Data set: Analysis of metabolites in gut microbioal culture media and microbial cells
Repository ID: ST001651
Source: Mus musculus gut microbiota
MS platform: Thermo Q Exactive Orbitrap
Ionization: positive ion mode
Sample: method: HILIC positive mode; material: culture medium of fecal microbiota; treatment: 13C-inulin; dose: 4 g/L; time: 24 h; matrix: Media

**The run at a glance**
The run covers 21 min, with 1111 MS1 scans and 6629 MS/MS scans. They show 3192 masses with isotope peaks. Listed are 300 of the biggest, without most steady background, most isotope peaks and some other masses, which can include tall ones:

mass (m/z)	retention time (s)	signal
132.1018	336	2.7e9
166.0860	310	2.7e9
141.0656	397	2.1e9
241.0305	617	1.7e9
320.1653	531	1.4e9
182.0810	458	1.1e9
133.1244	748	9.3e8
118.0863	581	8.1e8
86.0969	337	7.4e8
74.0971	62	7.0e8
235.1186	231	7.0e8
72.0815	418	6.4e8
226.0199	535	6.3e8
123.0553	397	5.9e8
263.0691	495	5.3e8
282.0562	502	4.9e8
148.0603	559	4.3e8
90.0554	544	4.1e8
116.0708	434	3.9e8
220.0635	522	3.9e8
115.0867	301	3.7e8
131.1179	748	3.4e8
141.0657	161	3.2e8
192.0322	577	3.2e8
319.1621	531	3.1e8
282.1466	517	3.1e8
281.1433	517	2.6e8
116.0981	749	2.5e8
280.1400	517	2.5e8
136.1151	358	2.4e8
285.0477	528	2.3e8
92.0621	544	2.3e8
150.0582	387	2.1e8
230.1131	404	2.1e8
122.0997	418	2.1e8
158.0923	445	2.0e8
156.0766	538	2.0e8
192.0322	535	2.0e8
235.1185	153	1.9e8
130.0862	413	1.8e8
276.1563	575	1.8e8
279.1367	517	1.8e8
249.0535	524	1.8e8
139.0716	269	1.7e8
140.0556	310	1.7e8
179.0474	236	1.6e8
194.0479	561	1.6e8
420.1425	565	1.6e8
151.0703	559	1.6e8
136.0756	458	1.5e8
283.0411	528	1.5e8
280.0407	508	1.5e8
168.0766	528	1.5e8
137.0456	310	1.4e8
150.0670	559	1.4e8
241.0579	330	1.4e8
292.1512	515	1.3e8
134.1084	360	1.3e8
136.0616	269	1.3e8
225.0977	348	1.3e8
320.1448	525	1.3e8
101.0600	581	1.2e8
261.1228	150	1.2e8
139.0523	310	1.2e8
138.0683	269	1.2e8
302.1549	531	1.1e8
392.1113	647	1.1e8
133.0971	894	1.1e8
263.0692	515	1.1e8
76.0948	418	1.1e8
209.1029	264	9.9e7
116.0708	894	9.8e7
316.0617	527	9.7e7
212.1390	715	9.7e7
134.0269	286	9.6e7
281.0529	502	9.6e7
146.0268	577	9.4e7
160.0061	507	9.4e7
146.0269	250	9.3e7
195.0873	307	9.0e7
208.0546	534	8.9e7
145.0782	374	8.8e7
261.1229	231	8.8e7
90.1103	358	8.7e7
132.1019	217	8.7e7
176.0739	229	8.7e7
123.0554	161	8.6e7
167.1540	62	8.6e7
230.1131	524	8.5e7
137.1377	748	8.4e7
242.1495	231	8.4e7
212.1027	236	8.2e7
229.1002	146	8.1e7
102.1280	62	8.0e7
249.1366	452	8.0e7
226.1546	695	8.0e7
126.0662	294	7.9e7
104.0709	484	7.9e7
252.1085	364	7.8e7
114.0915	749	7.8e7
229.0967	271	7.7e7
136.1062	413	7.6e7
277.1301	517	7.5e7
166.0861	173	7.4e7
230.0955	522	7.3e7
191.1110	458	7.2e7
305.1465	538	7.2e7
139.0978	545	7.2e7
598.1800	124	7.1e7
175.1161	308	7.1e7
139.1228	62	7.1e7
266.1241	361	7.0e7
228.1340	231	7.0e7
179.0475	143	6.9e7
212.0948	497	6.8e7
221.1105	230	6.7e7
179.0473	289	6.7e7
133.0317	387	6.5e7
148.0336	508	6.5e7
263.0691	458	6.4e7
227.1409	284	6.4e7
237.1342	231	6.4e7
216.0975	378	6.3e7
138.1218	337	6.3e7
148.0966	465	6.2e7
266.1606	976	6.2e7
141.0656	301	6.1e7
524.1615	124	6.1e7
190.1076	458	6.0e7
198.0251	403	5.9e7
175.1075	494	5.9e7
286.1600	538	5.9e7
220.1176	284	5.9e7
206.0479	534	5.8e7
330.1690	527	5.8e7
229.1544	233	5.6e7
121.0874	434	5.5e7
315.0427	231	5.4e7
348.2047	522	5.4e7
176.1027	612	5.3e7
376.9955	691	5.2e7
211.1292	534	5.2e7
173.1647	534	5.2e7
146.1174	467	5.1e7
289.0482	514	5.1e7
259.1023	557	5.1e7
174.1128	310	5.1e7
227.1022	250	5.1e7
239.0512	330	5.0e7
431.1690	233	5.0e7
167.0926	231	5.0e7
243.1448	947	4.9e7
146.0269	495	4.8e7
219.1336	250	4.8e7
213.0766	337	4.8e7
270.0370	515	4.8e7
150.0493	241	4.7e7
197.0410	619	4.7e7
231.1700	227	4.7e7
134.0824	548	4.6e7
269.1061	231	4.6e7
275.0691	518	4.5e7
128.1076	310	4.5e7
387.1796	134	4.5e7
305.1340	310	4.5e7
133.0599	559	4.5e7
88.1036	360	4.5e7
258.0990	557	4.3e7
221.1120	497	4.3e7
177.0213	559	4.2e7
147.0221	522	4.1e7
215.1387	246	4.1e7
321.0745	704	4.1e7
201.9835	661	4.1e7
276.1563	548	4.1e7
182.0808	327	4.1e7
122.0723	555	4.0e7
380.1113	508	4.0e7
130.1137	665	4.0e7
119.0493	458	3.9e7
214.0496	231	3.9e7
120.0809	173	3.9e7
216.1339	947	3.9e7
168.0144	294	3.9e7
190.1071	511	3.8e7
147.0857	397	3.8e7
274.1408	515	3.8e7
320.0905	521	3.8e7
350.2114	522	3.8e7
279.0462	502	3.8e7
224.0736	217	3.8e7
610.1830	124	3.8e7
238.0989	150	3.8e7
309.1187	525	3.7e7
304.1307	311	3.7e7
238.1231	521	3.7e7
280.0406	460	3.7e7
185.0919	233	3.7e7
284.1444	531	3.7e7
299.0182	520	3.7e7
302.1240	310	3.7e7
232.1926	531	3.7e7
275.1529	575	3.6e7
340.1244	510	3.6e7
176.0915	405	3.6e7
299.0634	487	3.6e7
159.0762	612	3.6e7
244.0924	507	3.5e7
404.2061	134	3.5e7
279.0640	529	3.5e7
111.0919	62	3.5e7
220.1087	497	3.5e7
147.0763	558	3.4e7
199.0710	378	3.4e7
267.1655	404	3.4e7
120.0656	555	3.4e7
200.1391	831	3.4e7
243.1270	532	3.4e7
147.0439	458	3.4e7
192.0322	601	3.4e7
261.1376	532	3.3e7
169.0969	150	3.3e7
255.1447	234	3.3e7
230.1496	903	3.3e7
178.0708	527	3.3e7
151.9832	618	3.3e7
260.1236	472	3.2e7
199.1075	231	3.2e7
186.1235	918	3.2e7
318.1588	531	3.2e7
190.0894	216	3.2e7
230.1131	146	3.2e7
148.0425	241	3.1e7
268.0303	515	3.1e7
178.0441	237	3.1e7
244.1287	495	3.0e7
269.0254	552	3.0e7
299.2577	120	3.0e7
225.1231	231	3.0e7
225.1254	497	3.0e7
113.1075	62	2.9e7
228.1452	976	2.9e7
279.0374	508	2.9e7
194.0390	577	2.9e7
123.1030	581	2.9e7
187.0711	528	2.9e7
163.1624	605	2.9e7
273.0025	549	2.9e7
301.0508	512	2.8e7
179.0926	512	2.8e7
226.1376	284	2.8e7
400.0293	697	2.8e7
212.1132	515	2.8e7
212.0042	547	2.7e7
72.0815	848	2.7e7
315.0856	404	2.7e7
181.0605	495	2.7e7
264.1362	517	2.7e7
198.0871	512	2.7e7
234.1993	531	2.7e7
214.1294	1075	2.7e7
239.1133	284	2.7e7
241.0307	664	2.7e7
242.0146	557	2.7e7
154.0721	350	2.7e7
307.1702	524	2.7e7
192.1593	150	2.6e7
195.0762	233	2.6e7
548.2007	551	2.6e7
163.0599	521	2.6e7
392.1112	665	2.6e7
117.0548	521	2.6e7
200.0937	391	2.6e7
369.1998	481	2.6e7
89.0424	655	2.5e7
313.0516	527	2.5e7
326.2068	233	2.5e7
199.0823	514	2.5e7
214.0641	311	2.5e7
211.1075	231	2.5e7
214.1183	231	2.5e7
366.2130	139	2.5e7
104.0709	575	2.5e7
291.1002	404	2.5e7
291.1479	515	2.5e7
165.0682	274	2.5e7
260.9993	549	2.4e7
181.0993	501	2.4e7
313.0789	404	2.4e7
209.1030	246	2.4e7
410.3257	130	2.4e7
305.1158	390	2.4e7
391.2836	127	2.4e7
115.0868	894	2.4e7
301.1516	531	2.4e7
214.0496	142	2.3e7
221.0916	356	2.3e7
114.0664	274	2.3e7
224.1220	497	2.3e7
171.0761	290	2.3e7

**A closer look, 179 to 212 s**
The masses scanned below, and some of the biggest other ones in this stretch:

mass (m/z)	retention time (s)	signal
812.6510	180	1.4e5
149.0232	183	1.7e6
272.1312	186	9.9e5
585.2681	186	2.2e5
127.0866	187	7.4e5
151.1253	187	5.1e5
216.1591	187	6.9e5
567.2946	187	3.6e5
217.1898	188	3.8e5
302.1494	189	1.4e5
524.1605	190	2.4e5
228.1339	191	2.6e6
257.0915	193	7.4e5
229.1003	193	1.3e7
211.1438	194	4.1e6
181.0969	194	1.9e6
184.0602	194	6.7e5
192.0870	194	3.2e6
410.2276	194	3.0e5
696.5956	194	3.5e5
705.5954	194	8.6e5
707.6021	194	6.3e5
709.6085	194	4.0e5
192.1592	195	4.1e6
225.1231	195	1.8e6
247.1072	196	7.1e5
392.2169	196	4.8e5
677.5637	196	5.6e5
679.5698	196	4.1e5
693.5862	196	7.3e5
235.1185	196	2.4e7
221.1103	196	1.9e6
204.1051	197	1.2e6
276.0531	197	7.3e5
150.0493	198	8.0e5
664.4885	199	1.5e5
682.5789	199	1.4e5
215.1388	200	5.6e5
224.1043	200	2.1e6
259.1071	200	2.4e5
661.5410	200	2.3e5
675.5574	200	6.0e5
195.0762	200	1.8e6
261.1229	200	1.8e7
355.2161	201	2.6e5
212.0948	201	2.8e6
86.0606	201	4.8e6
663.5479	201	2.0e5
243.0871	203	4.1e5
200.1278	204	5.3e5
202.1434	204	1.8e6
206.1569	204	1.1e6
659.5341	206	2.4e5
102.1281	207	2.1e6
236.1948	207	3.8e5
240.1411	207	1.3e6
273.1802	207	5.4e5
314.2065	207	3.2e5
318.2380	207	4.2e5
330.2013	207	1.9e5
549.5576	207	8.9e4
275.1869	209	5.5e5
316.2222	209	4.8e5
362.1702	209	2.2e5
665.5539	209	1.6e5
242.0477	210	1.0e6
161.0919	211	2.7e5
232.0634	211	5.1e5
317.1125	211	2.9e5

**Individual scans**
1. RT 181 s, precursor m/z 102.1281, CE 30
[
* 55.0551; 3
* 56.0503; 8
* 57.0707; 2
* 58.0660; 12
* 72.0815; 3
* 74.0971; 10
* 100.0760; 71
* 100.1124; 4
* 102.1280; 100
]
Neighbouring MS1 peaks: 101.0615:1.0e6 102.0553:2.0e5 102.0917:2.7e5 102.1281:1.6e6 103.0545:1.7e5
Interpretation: Best ion formula, uncertain: C6H16N+. The call may need more than this one scan.

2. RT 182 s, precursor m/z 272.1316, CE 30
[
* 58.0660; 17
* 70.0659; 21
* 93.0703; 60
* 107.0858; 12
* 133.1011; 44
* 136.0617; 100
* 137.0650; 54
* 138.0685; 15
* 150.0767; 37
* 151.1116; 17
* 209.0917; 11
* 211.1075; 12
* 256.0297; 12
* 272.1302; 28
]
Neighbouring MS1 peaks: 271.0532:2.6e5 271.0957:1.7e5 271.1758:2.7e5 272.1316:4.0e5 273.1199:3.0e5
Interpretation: By mass alone: 151.1116 C10H15O+, 133.1011 C10H13+, 107.0858 C8H11+, 93.0703 C7H9+. Formula: undetermined. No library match.

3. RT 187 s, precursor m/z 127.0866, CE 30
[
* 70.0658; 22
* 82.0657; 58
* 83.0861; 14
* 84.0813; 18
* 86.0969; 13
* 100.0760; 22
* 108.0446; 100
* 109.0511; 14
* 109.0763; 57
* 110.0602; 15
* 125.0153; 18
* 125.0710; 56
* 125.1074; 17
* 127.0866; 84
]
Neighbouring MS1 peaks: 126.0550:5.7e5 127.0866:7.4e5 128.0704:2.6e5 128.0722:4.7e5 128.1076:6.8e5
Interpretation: Likely formula C6H10N2O ([M+H]+, ion C6H11N2O+).

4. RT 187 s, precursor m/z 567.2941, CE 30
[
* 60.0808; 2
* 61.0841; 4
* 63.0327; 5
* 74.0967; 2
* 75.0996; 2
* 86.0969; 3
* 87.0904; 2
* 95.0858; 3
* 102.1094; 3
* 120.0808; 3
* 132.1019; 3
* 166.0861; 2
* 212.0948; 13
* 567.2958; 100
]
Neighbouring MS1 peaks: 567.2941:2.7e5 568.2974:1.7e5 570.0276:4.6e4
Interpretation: By mass alone: 132.1019 C6H14NO2+, 120.0808 C8H10N+, 95.0858 C7H11+, 86.0969 C5H12N+, 74.0967 C4H12N+, 60.0808 C3H10N+. Often a marker: 120.0808 (phenylalanine immonium), 86.0969 (leucine or isoleucine immonium); isomers are possible. Formula: undetermined. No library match.

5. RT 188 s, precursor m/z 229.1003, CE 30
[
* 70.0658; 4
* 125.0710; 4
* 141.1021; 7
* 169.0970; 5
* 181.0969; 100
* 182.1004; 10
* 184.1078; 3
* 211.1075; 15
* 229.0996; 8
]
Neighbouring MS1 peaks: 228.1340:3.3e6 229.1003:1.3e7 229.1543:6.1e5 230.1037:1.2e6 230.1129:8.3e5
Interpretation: Likely formula C10H16N2O2S ([M+H]+, ion C10H17N2O2S+). Likely class: Carboxylic acids and derivatives.
Peaks:
- 229.0996 C10H17N2O2S+ precursor
- 181.0969 C9H13N2O2+ (loss of CH4S)
- 169.0970 C8H13N2O2+ (loss of C2H4S)
- 141.1021 C7H13N2O+ (loss of C3H4OS)
Structure candidates for C10H16N2O2S [M+H]+, most likely first:
- 0.31 cyclo(methionylpropyl), CSCCC1NC(=O)C2CCCN2C1=O
- 0.69 none of these

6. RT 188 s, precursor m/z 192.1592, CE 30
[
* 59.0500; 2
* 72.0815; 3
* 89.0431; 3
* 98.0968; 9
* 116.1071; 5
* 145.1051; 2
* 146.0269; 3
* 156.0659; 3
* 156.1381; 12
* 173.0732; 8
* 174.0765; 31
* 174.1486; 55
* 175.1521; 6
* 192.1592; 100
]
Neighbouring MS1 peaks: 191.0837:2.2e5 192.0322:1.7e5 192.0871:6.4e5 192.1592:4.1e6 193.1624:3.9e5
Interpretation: Likely formula C9H21NO3 ([M+H]+, ion C9H22NO3+). Likely class: Organonitrogen compounds.
Peaks:
- 192.1592 C9H22NO3+ precursor
- 174.1486 C9H20NO2+ (loss of H2O)
- 156.1381 C9H18NO+ (loss of 2 H2O)
- 116.1071 C6H14NO+ (loss of C3H8O2)
- 98.0968 C6H12N+
- 72.0815 C4H10N+
- 59.0500 C3H7O+
Structure candidates for C9H21NO3 [M+H]+, most likely first:
- 0.43 Triisopropanolamine, CC(O)CN(CC(C)O)CC(C)O
- 0.57 none of these

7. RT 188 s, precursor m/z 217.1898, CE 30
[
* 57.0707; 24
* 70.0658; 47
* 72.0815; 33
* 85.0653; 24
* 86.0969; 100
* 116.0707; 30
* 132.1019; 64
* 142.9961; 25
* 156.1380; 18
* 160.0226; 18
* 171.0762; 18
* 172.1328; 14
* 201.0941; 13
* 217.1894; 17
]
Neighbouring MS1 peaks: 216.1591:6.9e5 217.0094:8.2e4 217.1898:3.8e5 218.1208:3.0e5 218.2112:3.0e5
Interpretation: By mass alone: 132.1019 C6H14NO2+, 116.0707 C5H10NO2+, 86.0969 C5H12N+, 85.0653 C5H9O+. Often a marker: 86.0969 (leucine or isoleucine immonium); isomers are possible. Formula: undetermined. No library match. The spectrum may be mixed.

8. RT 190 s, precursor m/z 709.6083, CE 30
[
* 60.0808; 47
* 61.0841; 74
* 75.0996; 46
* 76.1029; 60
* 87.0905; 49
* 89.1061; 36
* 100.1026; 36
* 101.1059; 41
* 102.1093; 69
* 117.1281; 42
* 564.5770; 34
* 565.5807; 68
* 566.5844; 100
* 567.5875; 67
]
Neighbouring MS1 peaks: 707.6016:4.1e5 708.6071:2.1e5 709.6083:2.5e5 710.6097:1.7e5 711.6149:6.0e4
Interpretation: By mass alone: 117.1281 C7H17O+, 60.0808 C3H10N+. Formula: undetermined. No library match.

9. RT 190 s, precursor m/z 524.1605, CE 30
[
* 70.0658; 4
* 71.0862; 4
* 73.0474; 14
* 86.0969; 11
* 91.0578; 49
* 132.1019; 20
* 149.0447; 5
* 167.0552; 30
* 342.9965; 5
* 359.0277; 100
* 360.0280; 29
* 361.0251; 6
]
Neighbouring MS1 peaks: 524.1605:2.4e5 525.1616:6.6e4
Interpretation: Likely siloxane background ion. This scan alone may not settle the call.

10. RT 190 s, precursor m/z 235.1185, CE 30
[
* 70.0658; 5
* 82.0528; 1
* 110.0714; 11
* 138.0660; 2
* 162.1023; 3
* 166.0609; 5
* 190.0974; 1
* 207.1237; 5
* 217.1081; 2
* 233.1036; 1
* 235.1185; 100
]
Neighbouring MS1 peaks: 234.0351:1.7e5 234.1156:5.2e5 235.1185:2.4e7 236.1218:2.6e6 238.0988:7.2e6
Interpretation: Putatively Cyclo(his-pro) (C11H14N4O2, [M+H]+): O=C1NC(Cc2cnc[nH]2)C(=O)N2CCCC12. Compound class: Organic acids and derivatives > Carboxylic acids and derivatives.
Peaks:
- 235.1185 C11H15N4O2+ precursor
- 217.1081 C11H13N4O+ (loss of H2O)
- 207.1237 C10H15N4O+ (loss of CO)
- 190.0974 C10H12N3O+ (loss of CH3NO)
- 166.0609 C7H8N3O2+ (loss of C4H7N)
- 162.1023 C9H12N3+ (loss of C2H3NO2)
- 138.0660 C6H8N3O+ (loss of C5H7NO)
- 110.0714 C5H8N3+ histidine immonium
- 70.0658 C4H8N+ pyrrolinium (proline/pyrrolidine immonium)

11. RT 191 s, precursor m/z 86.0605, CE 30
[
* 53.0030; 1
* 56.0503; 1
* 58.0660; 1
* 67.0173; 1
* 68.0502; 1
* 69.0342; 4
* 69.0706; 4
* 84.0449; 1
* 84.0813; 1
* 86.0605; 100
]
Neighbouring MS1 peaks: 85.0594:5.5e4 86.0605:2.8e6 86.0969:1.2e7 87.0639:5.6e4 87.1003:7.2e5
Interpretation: Mass differences fit NH3 to 69.0342. By mass alone: 84.0449 C4H6NO+, 68.0502 C4H6N+. Formula: undetermined. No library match. The spectrum may be mixed.

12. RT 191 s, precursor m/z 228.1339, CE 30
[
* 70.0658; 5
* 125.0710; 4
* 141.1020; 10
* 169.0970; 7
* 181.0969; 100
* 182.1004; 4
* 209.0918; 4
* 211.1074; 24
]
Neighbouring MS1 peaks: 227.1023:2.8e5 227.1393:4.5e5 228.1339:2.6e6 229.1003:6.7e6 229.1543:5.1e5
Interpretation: Likely formula C10H14N2O3 ([M+NH4]+, ion C10H18N3O3+). Likely class: Carboxylic acids and derivatives.
Peaks:
- 211.1074 C10H15N2O3+ (loss of NH3)
- 181.0969 C9H13N2O2+ (loss of CH5NO)
- 169.0970 C8H13N2O2+ (loss of C2H5NO)
- 141.1020 C7H13N2O+ (loss of C3H5NO2)
- 125.0710 C6H9N2O+
- 70.0658 C4H8N+

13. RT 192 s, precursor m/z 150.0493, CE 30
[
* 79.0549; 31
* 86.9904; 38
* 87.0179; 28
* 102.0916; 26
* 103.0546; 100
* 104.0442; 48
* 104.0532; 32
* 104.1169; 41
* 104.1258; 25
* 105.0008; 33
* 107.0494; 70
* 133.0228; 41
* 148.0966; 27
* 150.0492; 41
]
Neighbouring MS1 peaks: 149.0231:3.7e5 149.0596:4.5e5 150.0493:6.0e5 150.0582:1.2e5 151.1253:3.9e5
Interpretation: Mass differences fit NH3 to 133.0228, CH2O2 to 104.0442. By mass alone: 103.0546 C8H7+, 79.0549 C6H7+. Formula: undetermined. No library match.

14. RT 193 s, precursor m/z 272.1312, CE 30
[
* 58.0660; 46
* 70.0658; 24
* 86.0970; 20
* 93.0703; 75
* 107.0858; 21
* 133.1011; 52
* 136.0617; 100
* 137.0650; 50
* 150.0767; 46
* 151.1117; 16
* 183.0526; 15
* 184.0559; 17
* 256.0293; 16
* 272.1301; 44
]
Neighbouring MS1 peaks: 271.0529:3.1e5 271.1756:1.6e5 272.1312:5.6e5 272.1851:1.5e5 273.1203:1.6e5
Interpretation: By mass alone: 151.1117 C10H15O+, 133.1011 C10H13+, 107.0858 C8H11+, 93.0703 C7H9+, 86.0970 C5H12N+, 70.0658 C4H8N+. Often a marker: 86.0970 (leucine or isoleucine immonium), 70.0658 (proline immonium); isomers are possible. Formula: undetermined. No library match.

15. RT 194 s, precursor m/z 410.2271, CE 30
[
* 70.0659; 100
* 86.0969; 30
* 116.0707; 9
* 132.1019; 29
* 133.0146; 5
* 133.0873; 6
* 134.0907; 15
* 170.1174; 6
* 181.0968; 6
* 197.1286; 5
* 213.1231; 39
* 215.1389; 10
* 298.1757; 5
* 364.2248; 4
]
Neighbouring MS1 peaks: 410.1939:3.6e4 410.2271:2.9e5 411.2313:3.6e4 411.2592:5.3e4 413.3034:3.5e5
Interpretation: Likely formula C20H31N3O6 ([M+H]+, ion C20H32N3O6+).
Peaks:
- 364.2248 C19H30N3O4+ (loss of CH2O2)
- 298.1757 C14H24N3O4+
- 215.1389 C10H19N2O3+
- 213.1231 C10H17N2O3+
- 197.1286 C10H17N2O2+
- 181.0968 C9H13N2O2+
- 170.1174 C9H16NO2+
- 132.1019 C6H14NO2+
- 116.0707 C5H10NO2+
- 86.0969 C5H12N+
- 70.0659 C4H8N+

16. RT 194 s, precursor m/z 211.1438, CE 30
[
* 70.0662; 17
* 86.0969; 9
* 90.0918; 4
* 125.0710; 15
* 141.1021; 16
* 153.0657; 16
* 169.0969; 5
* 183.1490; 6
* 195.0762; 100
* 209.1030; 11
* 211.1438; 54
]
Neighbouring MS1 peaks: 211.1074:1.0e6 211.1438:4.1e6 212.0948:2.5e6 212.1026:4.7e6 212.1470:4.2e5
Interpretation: Likely formula C11H18N2O2 ([M+H]+, ion C11H19N2O2+).

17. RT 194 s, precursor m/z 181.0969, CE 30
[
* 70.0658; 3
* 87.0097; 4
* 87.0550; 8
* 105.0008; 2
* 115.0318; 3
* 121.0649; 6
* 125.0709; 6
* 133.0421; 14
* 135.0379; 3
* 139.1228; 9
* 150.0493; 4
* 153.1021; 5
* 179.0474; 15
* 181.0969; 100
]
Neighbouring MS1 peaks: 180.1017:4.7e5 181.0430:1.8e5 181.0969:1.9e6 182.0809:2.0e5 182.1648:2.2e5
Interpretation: Best ion formula, uncertain: C9H13N2O2+.

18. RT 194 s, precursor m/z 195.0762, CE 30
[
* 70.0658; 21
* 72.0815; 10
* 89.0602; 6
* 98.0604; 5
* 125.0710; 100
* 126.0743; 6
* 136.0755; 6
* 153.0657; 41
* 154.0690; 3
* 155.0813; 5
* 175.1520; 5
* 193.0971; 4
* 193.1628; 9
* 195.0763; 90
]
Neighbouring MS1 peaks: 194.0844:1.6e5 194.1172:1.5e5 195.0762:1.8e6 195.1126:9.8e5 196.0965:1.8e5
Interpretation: The ion is C9H11N2O3+.
Peaks:
- 195.0763 C9H11N2O3+ precursor
- 153.0657 C7H9N2O2+ (loss of C2H2O)
- 136.0755 C8H10NO+ (loss of CHNO2)
- 125.0710 C6H9N2O+ (loss of C3H2O2)
- 98.0604 C5H8NO+ (loss of C4H3NO2)
- 70.0658 C4H8N+
Structure candidates for C9H12N2O4 [M+H-H2O]+, most likely first:
- 0.42 O=C(O)CC1NC(=O)C2CCCN2C1=O
- 0.58 none of these

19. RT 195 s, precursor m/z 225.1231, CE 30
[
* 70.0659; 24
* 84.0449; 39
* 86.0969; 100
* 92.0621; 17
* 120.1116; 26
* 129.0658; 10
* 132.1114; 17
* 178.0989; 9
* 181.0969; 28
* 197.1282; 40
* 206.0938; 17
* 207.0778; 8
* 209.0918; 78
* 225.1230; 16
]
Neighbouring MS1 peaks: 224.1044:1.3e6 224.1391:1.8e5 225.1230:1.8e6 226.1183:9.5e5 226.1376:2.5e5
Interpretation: The ion is C11H17N2O3+.
Peaks:
- 225.1230 C11H17N2O3+ precursor
- 209.0918 C10H13N2O3+ (loss of CH4)
- 197.1282 C10H17N2O2+ (loss of CO)
- 181.0969 C9H13N2O2+ (loss of C2H4O)
- 129.0658 C5H9N2O2+ (loss of C6H8O)
- 92.0621 C7H8+•
- 86.0969 C5H12N+
- 84.0449 C4H6NO+
- 70.0659 C4H8N+

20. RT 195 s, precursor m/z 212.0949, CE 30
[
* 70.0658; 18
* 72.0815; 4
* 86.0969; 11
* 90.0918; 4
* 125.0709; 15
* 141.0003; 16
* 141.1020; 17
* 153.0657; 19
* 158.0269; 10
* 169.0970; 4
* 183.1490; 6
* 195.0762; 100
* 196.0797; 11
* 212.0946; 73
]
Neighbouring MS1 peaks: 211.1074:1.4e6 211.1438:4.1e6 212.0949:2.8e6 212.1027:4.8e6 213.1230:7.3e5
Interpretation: Best ion formula, uncertain: C7H18NO4S+. The call may need more than this one scan. The spectrum may be mixed.

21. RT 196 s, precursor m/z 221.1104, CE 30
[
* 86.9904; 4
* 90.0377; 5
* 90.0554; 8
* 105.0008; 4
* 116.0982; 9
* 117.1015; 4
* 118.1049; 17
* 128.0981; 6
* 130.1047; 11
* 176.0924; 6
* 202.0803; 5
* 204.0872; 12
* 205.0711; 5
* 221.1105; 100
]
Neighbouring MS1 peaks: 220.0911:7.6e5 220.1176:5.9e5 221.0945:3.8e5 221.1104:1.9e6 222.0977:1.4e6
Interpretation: The ion is C12H17N2S+. This scan alone may not settle the call.

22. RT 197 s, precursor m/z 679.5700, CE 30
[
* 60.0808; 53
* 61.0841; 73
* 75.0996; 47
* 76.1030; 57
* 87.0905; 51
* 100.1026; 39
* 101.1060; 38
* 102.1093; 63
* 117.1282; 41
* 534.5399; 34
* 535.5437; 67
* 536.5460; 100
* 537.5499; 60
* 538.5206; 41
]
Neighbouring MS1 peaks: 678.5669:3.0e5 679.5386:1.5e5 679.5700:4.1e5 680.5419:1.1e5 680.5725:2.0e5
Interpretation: By mass alone: 60.0808 C3H10N+. Formula: undetermined. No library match.

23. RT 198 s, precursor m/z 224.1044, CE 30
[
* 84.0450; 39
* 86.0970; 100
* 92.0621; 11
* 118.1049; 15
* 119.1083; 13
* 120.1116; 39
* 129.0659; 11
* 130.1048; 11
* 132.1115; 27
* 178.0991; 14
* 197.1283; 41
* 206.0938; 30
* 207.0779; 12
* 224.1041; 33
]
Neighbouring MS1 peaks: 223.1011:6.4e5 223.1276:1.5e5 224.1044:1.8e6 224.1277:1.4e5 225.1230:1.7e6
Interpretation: Mass differences fit NH3 to 207.0779, H2O to 206.0938, CH2O2 to 178.0991, C5H8O4 to 92.0621. By mass alone: 129.0659 C5H9N2O2+, 86.0970 C5H12N+, 84.0450 C4H6NO+. Often a marker: 86.0970 (leucine or isoleucine immonium), 84.0450 (glutamate or glutamine fragment); isomers are possible. Formula: undetermined. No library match.

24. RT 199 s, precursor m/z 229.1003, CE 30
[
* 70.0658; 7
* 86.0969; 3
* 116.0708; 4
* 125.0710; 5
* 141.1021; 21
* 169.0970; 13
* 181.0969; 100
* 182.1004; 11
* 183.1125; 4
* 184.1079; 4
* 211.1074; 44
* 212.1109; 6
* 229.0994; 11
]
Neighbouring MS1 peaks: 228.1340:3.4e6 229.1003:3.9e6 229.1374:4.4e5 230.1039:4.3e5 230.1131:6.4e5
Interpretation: Likely formula C10H16N2O2S ([M+H]+, ion C10H17N2O2S+). Likely class: Carboxylic acids and derivatives.
Peaks:
- 229.0994 C10H17N2O2S+ precursor
- 181.0969 C9H13N2O2+ (loss of CH4S)
- 169.0970 C8H13N2O2+ (loss of C2H4S)
- 141.1021 C7H13N2O+ (loss of C3H4OS)
- 125.0710 C6H9N2O+
- 116.0708 C5H10NO2+
- 70.0658 C4H8N+
Structure candidates for C10H16N2O2S [M+H]+, most likely first:
- 0.31 cyclo(methionylpropyl), CSCCC1NC(=O)C2CCCN2C1=O
- 0.69 none of these

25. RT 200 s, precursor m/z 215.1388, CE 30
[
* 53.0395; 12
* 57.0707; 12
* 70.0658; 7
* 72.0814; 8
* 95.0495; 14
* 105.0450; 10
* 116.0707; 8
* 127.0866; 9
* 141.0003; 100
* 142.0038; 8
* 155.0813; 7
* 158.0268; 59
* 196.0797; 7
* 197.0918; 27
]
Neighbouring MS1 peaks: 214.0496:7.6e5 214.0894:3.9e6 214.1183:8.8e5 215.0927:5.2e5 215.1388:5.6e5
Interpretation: Likely formula C10H18N2O3 ([M+H]+, ion C10H19N2O3+). Some main peaks are unassigned, so the spectrum may be mixed. The spectrum may be mixed.

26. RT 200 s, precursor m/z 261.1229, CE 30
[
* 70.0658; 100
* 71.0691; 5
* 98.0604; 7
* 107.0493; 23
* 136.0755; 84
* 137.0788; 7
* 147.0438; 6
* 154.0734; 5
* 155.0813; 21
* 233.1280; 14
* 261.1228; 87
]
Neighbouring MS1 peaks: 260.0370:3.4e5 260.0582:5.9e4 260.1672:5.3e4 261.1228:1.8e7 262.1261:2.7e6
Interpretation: C14H16N2O3, seen as [M+H]+. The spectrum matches cyclo(tyrosyl-prolyl), O=C1C(Cc2ccc(O)cc2)N=C(O)C2CCCN12 (MSI level 2). Class: Carboxylic acids and derivatives.
Peaks:
- 261.1228 C14H17N2O3+ precursor
- 233.1280 C13H17N2O2+ (loss of CO)
- 155.0813 C7H11N2O2+ (*C1N=C(O)C2CCCN2C1=O)
- 147.0438 C9H7O2+
- 136.0755 C8H10NO+ tyrosine immonium
- 107.0493 C7H7O+ hydroxybenzyl
- 98.0604 C5H8NO+
- 70.0658 C4H8N+ pyrrolinium (proline/pyrrolidine immonium)

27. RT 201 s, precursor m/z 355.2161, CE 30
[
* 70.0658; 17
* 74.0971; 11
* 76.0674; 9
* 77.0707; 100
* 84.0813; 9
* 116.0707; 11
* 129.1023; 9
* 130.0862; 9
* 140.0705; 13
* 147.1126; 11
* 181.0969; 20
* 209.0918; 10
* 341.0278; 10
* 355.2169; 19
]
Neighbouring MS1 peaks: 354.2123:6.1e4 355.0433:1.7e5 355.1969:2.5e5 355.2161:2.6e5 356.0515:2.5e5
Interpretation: Ranked ion formulas (unconfirmed): C17H31N4O2S+ 0.76. If right, neutral C17H30N4O2S, [M+H]+. Assuming C17H31N4O2S+: assigned ions: 181.0969 C9H13N2O2+, 147.1126 C6H15N2O2+, 140.0705 C7H10NO2+, 130.0862 C6H12NO2+, 129.1023 C6H13N2O+, 116.0707 C5H10NO2+, 84.0813 C5H10N+, 77.0707 C2H9N2O+, 74.0971 C4H12N+, 70.0658 C4H8N+. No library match. The spectrum may be mixed.

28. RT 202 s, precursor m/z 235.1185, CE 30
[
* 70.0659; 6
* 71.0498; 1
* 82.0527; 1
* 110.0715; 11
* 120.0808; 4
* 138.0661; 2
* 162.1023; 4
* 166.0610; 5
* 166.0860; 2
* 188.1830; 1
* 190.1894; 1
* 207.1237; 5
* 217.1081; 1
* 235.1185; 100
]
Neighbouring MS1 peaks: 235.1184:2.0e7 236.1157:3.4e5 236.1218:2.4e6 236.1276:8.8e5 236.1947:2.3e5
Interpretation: Putatively Cyclo(his-pro) (C11H14N4O2, [M+H]+): O=C1NC(Cc2cnc[nH]2)C(=O)N2CCCC12. Belongs to Carboxylic acids and derivatives.
Peaks:
- 235.1185 C11H15N4O2+ precursor
- 217.1081 C11H13N4O+ (loss of H2O)
- 207.1237 C10H15N4O+ (loss of CO)
- 166.0610 C7H8N3O2+ (loss of C4H7N)
- 162.1023 C9H12N3+ (loss of C2H3NO2)
- 138.0661 C6H8N3O+ (loss of C5H7NO)
- 110.0715 C5H8N3+ histidine immonium
- 70.0659 C4H8N+ pyrrolinium (proline/pyrrolidine immonium)

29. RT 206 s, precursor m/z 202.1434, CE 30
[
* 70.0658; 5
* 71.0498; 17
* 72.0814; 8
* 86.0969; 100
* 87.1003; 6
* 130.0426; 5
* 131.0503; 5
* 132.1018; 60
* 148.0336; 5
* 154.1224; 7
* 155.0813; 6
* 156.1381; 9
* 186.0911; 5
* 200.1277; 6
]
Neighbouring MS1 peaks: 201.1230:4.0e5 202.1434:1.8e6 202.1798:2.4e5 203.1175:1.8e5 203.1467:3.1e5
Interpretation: Likely formula C10H19NO3 ([M+H]+, ion C10H20NO3+). Likely class: Carboxylic acids and derivatives.
Peaks:
- 156.1381 C9H18NO+ (loss of CH2O2)
- 154.1224 C9H16NO+ (loss of CH4O2)
- 132.1018 C6H14NO2+ (loss of C4H6O)
- 86.0969 C5H12N+
- 72.0814 C4H10N+
- 71.0498 C4H7O+
- 70.0658 C4H8N+

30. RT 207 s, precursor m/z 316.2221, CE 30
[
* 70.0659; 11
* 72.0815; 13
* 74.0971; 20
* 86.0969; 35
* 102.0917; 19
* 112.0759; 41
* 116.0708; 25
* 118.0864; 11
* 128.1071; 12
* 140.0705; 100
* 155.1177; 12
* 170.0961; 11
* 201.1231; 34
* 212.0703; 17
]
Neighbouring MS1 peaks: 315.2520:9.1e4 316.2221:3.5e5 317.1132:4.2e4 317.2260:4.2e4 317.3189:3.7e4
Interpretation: Best ion formula, uncertain: C15H30N3O4+. The call may need more than this one scan.
Peaks:
- 201.1231 C9H17N2O3+
- 170.0961 C12H12N+
- 155.1177 C8H15N2O+
- 140.0705 C7H10NO2+
- 128.1071 C7H14NO+
- 118.0864 C5H12NO2+
- 116.0708 C5H10NO2+
- 112.0759 C6H10NO+
- 102.0917 C5H12NO+
- 86.0969 C5H12N+
- 74.0971 C4H12N+
- 72.0815 C4H10N+
- 70.0659 C4H8N+
Structure candidates for C15H29N3O4 [M+H]+, most likely first:
- 0.24 CC(C)C(N)C(=O)NC(C(=O)NC(C(=O)O)C(C)C)C(C)C
- 0.76 none of these

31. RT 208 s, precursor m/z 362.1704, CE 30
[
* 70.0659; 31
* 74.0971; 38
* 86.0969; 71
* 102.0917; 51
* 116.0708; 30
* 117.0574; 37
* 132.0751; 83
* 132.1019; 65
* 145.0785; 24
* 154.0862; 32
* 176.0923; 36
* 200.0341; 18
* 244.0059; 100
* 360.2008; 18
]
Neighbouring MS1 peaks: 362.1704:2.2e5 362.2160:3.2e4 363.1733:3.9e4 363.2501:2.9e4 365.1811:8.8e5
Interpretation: By mass alone: 154.0862 C8H12NO2+, 132.1019 C6H14NO2+, 116.0708 C5H10NO2+, 102.0917 C5H12NO+, 86.0969 C5H12N+, 74.0971 C4H12N+. Often a marker: 86.0969 (leucine or isoleucine immonium); isomers are possible. Formula: undetermined. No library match.

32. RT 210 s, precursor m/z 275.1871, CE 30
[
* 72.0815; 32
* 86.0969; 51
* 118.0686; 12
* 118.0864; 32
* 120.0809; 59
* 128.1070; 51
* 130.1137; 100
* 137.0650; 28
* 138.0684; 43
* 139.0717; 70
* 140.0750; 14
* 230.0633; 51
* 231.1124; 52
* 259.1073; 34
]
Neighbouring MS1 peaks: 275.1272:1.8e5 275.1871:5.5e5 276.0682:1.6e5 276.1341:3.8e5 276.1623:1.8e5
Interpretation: By mass alone: 128.1070 C7H14NO+, 120.0809 C8H10N+, 86.0969 C5H12N+, 72.0815 C4H10N+. Often a marker: 120.0809 (phenylalanine immonium), 86.0969 (leucine or isoleucine immonium); isomers are possible. Formula: undetermined. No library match.

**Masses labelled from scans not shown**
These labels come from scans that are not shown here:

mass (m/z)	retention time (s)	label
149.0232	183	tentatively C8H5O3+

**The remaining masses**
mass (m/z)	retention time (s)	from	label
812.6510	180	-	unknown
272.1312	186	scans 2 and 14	unknown
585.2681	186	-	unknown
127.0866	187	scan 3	probably C6H10N2O [M+H]+
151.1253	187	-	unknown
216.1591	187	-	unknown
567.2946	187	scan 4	unknown
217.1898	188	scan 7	unknown
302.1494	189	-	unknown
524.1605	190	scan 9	probably a siloxane background ion
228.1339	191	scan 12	probably C10H14N2O3 [M+NH4]+
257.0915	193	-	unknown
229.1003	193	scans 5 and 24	probably C10H16N2O2S [M+H]+
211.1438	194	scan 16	probably C11H18N2O2 [M+H]+
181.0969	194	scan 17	tentatively C9H13N2O2+
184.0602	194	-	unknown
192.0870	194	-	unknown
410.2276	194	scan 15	probably C20H31N3O6 [M+H]+
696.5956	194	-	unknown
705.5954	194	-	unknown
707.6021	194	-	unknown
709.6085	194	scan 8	unknown
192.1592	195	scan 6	probably C9H21NO3 [M+H]+
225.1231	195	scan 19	C11H17N2O3+
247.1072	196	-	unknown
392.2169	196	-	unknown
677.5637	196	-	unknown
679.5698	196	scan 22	unknown
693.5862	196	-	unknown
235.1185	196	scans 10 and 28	putatively Cyclo(his-pro), C11H14N4O2 [M+H]+
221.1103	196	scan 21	probably C12H17N2S+
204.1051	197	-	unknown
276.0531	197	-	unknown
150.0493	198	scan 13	unknown
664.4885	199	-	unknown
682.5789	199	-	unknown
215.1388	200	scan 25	probably C10H18N2O3 [M+H]+ (the spectrum may be mixed)
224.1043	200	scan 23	unknown
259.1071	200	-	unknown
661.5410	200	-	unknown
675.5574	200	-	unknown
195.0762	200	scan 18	C9H11N2O3+
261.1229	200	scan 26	putatively cyclo(tyrosyl-prolyl), C14H16N2O3 [M+H]+
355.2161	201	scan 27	unknown
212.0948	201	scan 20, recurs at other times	tentatively C7H18NO4S+ (the spectrum may be mixed) (perhaps background, or a peak's tail)
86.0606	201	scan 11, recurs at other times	unknown (perhaps background, or a peak's tail)
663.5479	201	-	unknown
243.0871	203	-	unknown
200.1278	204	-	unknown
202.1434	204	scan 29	probably C10H19NO3 [M+H]+
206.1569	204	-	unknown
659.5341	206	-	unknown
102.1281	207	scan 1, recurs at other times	tentatively C6H16N+ (perhaps background, or a peak's tail)
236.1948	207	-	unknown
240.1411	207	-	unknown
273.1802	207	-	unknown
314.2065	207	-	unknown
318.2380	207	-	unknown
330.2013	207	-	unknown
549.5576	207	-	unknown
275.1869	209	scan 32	unknown
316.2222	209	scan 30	tentatively C15H30N3O4+
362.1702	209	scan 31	unknown
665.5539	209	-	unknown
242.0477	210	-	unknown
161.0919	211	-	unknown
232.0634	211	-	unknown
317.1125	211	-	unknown